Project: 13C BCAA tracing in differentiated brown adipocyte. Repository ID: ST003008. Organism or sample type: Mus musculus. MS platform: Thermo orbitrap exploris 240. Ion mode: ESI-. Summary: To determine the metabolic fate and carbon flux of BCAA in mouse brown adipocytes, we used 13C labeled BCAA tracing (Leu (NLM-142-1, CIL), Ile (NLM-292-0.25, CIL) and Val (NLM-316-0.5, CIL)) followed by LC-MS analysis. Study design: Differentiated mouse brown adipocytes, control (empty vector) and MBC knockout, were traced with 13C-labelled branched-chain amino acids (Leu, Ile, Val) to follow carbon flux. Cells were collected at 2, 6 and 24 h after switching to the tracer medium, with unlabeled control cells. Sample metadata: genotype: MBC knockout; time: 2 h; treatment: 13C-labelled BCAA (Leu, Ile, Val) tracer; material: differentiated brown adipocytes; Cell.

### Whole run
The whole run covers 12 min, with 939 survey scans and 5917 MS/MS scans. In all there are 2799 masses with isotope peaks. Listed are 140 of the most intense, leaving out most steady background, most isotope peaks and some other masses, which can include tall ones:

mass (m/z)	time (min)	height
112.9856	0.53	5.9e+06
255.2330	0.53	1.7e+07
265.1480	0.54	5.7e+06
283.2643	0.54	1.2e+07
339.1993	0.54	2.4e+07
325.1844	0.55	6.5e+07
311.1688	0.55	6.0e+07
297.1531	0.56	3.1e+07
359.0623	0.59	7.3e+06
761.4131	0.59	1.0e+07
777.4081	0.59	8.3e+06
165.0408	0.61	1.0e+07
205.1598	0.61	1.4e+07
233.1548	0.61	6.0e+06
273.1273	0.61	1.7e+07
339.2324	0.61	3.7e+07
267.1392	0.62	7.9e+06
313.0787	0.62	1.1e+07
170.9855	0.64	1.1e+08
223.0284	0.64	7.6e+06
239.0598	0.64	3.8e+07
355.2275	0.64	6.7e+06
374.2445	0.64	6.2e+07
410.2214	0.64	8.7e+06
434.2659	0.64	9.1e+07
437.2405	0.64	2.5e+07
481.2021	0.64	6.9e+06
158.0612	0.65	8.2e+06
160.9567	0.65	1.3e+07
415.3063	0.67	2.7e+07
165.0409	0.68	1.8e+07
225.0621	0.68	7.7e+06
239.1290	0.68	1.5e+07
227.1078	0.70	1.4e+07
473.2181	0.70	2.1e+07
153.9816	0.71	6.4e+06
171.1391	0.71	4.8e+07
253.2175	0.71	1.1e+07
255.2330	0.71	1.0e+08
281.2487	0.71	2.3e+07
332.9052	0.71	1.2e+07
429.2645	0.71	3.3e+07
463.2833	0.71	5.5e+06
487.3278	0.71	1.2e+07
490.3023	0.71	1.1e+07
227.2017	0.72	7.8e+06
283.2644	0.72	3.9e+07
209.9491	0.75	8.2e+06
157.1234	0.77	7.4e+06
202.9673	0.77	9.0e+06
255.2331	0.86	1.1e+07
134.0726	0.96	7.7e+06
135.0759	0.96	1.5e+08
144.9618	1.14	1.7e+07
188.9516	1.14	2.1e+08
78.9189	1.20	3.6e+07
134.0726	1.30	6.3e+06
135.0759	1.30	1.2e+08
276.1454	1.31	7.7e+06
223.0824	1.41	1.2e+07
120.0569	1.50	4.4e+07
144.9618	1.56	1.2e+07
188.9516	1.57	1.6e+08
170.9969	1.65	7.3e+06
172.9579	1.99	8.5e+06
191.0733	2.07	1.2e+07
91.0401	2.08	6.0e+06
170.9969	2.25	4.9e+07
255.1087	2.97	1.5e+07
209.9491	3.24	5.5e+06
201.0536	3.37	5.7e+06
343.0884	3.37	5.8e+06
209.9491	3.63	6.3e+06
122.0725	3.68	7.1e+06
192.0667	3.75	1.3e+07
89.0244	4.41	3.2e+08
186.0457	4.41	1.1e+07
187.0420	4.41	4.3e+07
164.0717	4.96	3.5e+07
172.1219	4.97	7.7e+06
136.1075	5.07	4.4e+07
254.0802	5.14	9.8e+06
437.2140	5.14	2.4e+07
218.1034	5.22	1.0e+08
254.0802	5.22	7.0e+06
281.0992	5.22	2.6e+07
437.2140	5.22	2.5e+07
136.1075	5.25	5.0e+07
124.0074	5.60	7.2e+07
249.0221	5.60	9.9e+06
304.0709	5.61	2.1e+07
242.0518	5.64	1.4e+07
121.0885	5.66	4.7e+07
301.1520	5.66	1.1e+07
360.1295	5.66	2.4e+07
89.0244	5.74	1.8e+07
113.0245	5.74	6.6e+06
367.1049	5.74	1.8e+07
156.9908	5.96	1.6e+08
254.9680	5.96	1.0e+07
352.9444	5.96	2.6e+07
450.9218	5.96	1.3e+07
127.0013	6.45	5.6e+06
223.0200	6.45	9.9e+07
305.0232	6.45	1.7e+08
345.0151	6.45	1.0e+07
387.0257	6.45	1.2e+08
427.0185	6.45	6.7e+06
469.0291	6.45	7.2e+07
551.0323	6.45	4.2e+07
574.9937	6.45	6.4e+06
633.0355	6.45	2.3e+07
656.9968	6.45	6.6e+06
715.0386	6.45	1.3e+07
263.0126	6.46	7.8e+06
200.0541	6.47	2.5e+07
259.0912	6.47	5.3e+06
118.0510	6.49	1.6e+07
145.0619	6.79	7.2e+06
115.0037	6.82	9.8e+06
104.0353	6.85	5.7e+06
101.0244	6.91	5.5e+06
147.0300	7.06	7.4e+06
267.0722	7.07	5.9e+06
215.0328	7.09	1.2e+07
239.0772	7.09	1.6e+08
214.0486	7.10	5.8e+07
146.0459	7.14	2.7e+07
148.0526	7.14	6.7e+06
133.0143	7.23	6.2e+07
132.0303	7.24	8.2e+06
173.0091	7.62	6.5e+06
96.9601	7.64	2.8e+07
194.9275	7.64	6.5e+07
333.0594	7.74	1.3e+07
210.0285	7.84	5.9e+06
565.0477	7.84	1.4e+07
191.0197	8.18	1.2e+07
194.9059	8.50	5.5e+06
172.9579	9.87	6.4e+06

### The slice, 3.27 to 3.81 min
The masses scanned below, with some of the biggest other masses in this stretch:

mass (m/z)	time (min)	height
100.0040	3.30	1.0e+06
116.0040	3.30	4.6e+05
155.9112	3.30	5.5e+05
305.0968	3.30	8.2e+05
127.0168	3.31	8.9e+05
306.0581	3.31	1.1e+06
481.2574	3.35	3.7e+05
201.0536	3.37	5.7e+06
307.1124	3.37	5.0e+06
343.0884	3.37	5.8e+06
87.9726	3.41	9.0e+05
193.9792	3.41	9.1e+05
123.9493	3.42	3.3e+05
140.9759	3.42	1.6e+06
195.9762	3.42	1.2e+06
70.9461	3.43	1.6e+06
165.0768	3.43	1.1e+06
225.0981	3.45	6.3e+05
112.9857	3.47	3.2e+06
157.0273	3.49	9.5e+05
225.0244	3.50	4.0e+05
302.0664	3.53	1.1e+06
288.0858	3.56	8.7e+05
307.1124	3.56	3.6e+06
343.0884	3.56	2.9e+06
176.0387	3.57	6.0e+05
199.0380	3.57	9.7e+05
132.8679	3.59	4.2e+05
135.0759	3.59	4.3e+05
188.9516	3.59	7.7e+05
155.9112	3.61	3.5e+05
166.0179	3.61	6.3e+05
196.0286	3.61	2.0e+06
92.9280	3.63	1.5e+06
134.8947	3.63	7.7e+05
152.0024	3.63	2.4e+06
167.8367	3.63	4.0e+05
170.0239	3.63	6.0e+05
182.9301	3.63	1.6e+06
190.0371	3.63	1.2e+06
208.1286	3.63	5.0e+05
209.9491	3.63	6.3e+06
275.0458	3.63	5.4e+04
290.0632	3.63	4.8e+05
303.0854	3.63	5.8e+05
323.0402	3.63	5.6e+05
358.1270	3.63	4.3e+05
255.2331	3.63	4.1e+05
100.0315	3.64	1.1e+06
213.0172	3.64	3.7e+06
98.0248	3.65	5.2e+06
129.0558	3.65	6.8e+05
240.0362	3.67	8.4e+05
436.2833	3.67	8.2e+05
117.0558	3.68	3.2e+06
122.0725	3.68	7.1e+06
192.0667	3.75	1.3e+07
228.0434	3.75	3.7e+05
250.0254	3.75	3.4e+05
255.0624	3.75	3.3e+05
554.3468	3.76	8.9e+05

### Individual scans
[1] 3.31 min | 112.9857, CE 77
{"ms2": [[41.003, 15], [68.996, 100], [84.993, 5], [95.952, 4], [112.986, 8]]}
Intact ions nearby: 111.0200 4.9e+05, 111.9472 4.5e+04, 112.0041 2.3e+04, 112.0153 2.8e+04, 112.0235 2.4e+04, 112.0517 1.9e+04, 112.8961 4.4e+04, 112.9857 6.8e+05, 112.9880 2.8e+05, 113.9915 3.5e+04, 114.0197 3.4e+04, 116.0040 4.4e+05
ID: Likely Trifluoroacetic acid, O=C(O)C(F)(F)F (C2HF3O2, [M-H]-). This scan alone may not settle the call.
Fragment ions: 112.986 = C2F3O2- (precursor); 68.996 = CF3- (loss of CO2)
Structure candidates for C2HF3O2 [M-H]-, most likely first: Trifluoroacetic acid, O=C(O)C(F)(F)F, p=78%; something else, p=22%

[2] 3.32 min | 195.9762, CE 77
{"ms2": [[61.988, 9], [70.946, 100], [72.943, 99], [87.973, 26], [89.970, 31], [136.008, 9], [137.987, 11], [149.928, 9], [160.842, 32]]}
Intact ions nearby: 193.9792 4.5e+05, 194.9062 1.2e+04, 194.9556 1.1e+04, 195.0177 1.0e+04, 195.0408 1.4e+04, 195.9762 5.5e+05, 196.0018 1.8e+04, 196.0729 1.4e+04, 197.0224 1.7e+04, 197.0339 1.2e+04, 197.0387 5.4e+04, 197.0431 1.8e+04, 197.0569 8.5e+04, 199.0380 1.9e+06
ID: Likely inorganic or metal-containing ion.

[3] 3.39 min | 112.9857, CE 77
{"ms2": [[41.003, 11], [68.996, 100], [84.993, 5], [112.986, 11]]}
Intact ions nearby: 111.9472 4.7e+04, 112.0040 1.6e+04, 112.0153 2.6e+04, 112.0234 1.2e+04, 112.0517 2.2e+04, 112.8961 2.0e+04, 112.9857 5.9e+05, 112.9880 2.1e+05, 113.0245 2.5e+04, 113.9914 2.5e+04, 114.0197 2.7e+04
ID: Likely Trifluoroacetic acid, O=C(O)C(F)(F)F (C2HF3O2, [M-H]-). Class: Carboxylic acids and derivatives. This scan alone may not settle the call.
Fragment ions: 112.986 = C2F3O2- (precursor); 68.996 = CF3- (loss of CO2)
Structure candidates for C2HF3O2 [M-H]-, most likely first: Trifluoroacetic acid, O=C(O)C(F)(F)F, p=78%; something else, p=22%

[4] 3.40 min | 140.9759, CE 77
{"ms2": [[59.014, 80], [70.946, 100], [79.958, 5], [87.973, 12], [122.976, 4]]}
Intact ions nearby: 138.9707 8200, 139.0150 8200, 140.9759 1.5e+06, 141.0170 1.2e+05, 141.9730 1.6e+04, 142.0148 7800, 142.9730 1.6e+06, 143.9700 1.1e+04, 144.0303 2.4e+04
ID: Likely inorganic or metal-containing ion.

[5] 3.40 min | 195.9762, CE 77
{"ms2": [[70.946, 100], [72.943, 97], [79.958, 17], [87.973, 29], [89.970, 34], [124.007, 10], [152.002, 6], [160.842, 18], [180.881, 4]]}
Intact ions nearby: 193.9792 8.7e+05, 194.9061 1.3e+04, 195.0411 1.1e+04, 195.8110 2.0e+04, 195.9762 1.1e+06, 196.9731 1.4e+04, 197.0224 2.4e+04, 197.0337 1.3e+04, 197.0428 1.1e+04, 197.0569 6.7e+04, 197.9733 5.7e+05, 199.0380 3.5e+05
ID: Likely inorganic or metal-containing ion.

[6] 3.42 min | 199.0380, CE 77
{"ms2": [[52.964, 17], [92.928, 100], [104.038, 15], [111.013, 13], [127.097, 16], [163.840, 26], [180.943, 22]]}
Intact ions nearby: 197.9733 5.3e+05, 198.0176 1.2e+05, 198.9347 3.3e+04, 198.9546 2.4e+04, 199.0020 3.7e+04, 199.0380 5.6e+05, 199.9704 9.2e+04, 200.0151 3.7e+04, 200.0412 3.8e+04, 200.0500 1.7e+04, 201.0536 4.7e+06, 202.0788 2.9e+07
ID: Likely inorganic or metal-containing ion.

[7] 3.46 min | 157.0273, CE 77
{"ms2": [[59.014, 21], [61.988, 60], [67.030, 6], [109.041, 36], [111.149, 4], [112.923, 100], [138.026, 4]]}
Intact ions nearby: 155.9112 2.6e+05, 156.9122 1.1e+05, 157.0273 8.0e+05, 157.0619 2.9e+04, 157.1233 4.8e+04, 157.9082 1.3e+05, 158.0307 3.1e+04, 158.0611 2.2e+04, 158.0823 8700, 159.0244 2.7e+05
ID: Likely inorganic or metal-containing ion. This scan alone may not settle the call.

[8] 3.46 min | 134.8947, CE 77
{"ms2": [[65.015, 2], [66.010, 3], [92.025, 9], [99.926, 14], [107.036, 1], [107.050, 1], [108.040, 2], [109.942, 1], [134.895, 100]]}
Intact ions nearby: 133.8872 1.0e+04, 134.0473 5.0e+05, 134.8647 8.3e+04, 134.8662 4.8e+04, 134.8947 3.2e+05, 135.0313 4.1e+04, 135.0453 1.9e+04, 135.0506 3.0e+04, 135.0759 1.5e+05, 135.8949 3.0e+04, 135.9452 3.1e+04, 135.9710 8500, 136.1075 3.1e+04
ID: No confident match or formula. The spectrum may be mixed.

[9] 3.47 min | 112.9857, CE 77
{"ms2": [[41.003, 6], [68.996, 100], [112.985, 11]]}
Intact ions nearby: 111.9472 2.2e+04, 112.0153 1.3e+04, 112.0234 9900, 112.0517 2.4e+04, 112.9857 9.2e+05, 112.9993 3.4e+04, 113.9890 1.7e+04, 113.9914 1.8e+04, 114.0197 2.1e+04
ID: Likely Trifluoroacetic acid, O=C(O)C(F)(F)F (C2HF3O2, [M-H]-).
Fragment ions: 112.985 = C2F3O2- (precursor); 68.996 = CF3- (loss of CO2)
Structure candidates for C2HF3O2 [M-H]-, most likely first: Trifluoroacetic acid, O=C(O)C(F)(F)F, p=82%; something else, p=18%

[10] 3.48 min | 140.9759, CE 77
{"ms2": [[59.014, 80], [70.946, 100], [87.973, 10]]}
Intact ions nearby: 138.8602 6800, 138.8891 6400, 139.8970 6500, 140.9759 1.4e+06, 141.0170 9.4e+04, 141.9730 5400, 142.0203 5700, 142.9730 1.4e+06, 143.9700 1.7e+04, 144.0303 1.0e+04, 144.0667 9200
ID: Likely inorganic or metal-containing ion.

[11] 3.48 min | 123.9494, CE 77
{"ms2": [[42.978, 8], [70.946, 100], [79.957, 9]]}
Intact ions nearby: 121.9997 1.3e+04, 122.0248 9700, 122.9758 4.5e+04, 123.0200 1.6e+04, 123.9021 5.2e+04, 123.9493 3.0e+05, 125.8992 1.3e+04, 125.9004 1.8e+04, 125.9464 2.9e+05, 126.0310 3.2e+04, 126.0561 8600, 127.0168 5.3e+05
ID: Likely inorganic or metal-containing ion. This scan alone may not settle the call.

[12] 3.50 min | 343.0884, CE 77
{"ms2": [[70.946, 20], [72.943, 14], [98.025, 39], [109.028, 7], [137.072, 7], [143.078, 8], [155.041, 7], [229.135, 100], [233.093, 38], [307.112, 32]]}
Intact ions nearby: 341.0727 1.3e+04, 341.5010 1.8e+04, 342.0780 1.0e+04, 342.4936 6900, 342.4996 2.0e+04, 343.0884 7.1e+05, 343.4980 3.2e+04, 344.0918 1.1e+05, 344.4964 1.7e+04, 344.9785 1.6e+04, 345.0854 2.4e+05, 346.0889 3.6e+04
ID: Likely benzylpenilloic acid, CC1(C)SC(CNC(=O)Cc2ccccc2)NC1C(=O)O (C15H20N2O3S, [M+Cl]-). Another ion of the same compound would help confirm this.
Fragment ions: 307.112 = C15H19N2O3S- (loss of HCl); 233.093 = C12H13N2O3-; 229.135 = C14H17N2O-; 155.041 = C4H12ClN2S-; 137.072 = C7H9N2O-; 98.025 = C4H4NO2-

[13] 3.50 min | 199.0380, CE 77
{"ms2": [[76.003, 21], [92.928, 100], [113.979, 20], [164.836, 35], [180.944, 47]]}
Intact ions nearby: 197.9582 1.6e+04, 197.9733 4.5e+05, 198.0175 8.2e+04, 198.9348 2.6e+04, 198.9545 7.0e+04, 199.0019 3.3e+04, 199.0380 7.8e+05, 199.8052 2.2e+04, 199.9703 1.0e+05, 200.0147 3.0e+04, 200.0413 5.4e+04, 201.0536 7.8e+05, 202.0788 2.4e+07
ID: Likely inorganic or metal-containing ion.

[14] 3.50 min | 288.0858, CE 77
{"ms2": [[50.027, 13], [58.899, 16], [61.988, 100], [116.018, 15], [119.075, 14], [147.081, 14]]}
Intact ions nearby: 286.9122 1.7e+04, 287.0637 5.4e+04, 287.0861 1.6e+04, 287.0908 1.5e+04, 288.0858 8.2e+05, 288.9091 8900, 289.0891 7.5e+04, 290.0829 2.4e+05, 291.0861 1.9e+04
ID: Tentative formulas, best first: C9H19ClNO7-, score 0.21; C8H19NO8P-, score 0.21.

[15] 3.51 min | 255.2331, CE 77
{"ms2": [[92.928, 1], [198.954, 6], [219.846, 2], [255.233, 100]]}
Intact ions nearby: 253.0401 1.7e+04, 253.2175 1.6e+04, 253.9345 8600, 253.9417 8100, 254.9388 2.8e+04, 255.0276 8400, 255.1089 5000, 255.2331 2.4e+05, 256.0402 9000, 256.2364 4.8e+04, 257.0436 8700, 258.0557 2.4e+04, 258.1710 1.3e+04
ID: Tentative composition C16H31O2-.

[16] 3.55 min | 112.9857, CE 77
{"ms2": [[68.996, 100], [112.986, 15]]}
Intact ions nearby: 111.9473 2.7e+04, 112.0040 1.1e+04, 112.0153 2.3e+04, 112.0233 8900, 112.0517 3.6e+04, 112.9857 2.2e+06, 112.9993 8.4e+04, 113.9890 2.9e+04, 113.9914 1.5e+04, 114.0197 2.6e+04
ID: Likely Trifluoroacetic acid, O=C(O)C(F)(F)F (C2HF3O2, [M-H]-).
Fragment ions: 112.986 = C2F3O2- (precursor); 68.996 = CF3- (loss of CO2)
Structure candidates for C2HF3O2 [M-H]-, most likely first: Trifluoroacetic acid, O=C(O)C(F)(F)F, p=82%; something else, p=18%

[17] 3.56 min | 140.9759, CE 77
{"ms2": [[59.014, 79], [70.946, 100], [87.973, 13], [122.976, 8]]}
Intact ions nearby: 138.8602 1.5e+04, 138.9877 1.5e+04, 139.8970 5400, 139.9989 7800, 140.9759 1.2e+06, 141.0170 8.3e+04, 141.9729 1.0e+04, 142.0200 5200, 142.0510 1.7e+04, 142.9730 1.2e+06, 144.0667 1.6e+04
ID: Likely inorganic or metal-containing ion.

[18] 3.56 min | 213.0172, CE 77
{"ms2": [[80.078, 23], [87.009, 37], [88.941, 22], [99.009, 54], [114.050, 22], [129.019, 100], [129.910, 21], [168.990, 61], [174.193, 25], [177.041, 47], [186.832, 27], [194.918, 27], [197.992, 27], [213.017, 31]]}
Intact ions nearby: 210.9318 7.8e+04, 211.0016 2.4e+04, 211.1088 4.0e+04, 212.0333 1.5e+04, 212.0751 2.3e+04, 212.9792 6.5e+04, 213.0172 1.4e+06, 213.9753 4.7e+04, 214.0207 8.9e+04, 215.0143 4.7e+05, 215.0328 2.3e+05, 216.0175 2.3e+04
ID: The ion is C6H10ClO6-. This scan alone may not settle the call.

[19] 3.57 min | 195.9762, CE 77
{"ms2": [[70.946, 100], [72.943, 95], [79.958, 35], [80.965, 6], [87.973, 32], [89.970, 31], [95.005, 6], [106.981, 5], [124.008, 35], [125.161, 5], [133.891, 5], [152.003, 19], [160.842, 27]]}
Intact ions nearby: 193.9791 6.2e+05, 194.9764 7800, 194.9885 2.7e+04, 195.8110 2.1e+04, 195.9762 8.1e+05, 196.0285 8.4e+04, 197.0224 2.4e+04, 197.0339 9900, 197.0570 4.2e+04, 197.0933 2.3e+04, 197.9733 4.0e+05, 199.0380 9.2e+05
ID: Likely inorganic or metal-containing ion.

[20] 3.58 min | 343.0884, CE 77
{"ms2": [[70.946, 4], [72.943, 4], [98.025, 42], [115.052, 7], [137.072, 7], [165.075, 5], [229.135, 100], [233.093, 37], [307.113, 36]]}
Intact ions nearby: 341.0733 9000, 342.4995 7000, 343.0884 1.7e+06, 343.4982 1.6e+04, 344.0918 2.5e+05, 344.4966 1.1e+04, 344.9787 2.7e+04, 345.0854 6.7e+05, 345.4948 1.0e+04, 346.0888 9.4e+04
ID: Likely benzylpenilloic acid, CC1(C)SC(CNC(=O)Cc2ccccc2)NC1C(=O)O (C15H20N2O3S, [M+Cl]-). Another ion of the same compound would help confirm this.
Fragment ions: 307.113 = C15H19N2O3S- (loss of HCl); 233.093 = C12H13N2O3-; 229.135 = C14H17N2O-; 165.075 = C10H13S-; 137.072 = C7H9N2O-; 115.052 = C4H7N2O2-; 98.025 = C4H4NO2-

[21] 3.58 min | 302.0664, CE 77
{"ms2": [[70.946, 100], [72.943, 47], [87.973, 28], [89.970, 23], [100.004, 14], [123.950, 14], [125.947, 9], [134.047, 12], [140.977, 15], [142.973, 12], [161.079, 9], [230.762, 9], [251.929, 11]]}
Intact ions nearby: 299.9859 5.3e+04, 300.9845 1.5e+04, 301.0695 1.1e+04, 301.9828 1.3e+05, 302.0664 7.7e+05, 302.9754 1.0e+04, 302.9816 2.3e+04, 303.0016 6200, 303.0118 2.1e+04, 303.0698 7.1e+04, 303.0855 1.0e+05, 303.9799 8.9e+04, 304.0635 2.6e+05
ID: Likely inorganic or metal-containing ion.

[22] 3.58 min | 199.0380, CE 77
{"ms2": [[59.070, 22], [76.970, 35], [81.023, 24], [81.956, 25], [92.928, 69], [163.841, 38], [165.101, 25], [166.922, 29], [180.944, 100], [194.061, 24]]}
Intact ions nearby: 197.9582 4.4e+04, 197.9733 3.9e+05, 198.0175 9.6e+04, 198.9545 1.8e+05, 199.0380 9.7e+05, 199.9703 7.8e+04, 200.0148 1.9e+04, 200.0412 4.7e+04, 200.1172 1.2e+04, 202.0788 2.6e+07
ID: Likely inorganic or metal-containing ion.

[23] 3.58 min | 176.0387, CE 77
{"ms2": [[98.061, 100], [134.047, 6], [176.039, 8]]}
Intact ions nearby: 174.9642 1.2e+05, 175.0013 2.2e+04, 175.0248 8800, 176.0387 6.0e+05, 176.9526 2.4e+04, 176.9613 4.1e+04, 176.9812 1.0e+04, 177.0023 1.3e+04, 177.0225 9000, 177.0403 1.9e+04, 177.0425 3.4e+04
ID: C6H10NO3S-; most likely C6H11NO3S as [M-H]-. No structure assigned. Class: Carboxylic acids and derivatives.
Fragment ions: 176.039 = C6H10NO3S- (precursor); 98.061 = C5H8NO- (loss of CH2O2S)

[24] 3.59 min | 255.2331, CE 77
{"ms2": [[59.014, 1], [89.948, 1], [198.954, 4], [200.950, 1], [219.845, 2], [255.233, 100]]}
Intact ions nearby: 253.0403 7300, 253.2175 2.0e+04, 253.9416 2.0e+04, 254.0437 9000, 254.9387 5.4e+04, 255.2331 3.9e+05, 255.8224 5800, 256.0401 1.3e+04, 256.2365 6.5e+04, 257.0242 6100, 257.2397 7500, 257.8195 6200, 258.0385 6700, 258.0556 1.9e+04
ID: Tentative composition C16H31O2-. This scan alone may not settle the call.

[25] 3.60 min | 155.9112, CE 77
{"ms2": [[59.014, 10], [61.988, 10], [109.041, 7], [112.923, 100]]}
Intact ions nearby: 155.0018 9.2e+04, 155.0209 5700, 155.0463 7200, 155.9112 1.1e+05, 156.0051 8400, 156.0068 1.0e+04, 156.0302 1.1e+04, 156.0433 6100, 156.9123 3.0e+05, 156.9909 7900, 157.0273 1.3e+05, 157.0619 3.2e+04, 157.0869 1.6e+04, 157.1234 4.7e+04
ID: Likely inorganic or metal-containing ion. This scan alone may not settle the call.

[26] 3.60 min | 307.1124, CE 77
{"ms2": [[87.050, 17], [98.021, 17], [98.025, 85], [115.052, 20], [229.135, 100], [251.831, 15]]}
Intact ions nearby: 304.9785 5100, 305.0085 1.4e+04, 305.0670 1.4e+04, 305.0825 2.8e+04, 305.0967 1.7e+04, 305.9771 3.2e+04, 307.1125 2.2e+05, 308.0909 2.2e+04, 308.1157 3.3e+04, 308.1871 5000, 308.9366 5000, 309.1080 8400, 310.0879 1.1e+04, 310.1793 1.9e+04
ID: Appears at about the same time as scan 12, and together they fit one molecule, C15H20N2O3S, as [M+Cl]- there and [M-H]- here. Likely benzylpenilloic acid, CC1(C)SC(CNC(=O)Cc2ccccc2)NC1C(=O)O (C15H20N2O3S, [M-H]-). This scan alone may not settle the call.
Fragment ions: 229.135 = C14H17N2O- (loss of CH2O2S); 115.052 = C4H7N2O2-; 98.025 = C4H4NO2-
Structure candidates for C15H20N2O3S [M-H]-, most likely first: benzylpenilloic acid, CC1(C)SC(CNC(=O)Cc2ccccc2)NC1C(=O)O, p=73%; something else, p=27%

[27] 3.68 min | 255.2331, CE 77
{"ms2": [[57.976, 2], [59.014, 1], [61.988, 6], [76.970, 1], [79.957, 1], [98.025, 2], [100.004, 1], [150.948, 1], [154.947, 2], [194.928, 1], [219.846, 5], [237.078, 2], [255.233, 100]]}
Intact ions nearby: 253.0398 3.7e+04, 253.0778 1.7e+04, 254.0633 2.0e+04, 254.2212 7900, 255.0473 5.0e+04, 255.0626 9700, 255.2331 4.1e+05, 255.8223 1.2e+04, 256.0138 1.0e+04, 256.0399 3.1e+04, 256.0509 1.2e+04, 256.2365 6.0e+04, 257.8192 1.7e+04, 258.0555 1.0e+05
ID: Tentative composition C16H31O2-.

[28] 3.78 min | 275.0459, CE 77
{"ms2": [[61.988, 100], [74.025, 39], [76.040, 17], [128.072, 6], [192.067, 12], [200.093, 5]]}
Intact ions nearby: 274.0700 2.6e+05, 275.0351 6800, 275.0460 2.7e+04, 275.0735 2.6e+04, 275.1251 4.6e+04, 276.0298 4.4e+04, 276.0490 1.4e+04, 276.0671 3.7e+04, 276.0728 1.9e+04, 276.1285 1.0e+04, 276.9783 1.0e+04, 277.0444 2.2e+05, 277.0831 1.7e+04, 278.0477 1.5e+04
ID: Small ions: 128.072 C6H10NO2-, 74.025 C2H4NO2-. Possible markers: 74.025 (glycinate). The spectrum may be mixed.

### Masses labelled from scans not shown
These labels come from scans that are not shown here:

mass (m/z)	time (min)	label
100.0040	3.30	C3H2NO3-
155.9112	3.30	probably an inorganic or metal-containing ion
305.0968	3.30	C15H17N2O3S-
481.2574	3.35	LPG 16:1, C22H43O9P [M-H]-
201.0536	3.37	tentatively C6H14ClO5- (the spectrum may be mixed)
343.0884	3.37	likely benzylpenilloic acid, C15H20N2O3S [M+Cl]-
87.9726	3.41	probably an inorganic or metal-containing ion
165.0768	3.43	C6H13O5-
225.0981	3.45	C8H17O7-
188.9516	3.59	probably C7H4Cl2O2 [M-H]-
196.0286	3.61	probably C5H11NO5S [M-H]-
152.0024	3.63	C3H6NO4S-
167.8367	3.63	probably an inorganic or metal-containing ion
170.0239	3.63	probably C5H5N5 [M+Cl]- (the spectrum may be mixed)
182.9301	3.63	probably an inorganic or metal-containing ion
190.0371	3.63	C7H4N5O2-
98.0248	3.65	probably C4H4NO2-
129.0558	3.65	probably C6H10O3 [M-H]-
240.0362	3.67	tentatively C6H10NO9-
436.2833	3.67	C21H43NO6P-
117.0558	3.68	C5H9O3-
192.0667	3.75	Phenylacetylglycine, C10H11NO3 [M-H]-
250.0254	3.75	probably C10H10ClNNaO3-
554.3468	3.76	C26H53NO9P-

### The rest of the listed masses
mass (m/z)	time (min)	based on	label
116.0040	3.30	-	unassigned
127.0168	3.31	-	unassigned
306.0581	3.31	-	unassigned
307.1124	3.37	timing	probably [M-H]- of the molecule that gives 343.0884 (likely benzylpenilloic acid)
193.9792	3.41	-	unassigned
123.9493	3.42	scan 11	probably an inorganic or metal-containing ion
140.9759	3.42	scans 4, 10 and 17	probably an inorganic or metal-containing ion
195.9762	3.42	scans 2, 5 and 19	probably an inorganic or metal-containing ion
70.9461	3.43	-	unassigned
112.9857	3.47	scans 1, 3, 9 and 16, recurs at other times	likely Trifluoroacetic acid, C2HF3O2 [M-H]-, usually a lab contaminant (perhaps background, or a peak's tail)
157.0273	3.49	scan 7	probably an inorganic or metal-containing ion
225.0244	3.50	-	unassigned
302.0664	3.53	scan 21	probably an inorganic or metal-containing ion
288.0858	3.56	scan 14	unassigned
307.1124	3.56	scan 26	likely benzylpenilloic acid, C15H20N2O3S [M-H]-
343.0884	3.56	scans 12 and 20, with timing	probably [M+Cl]- of the molecule that gives 307.1124 (likely benzylpenilloic acid)
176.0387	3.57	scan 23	probably C6H11NO3S [M-H]-
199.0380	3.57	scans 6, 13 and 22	probably an inorganic or metal-containing ion
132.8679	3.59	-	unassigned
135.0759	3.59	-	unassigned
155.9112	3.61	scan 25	probably an inorganic or metal-containing ion
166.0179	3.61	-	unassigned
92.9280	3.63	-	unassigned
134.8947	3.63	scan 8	unassigned
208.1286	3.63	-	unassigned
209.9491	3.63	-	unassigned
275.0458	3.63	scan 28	unassigned
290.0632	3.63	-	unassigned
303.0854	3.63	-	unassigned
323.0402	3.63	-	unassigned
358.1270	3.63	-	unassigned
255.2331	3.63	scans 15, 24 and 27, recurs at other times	tentatively C16H31O2- (perhaps background, or a peak's tail)
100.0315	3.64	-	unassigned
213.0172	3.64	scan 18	probably C6H10ClO6-
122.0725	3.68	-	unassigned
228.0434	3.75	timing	probably [M+Cl]- of the molecule that gives 192.0667 (Phenylacetylglycine)
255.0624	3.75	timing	probably [M+NO3]- of the molecule that gives 192.0667 (Phenylacetylglycine)

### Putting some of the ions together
- At 3.37 min, 2 masses probably come from one molecule, likely benzylpenilloic acid (C15H20N2O3S): 343.0884 [M+Cl]- and 307.1124 [M-H]-.
- At 3.56 min, 2 masses probably come from one molecule, likely benzylpenilloic acid (C15H20N2O3S): 307.1124 [M-H]- and 343.0884 [M+Cl]-.
- At 3.75 min, 3 masses probably come from one molecule, Phenylacetylglycine (C10H11NO3): 192.0667 [M-H]-, 228.0434 [M+Cl]- and 255.0624 [M+NO3]-.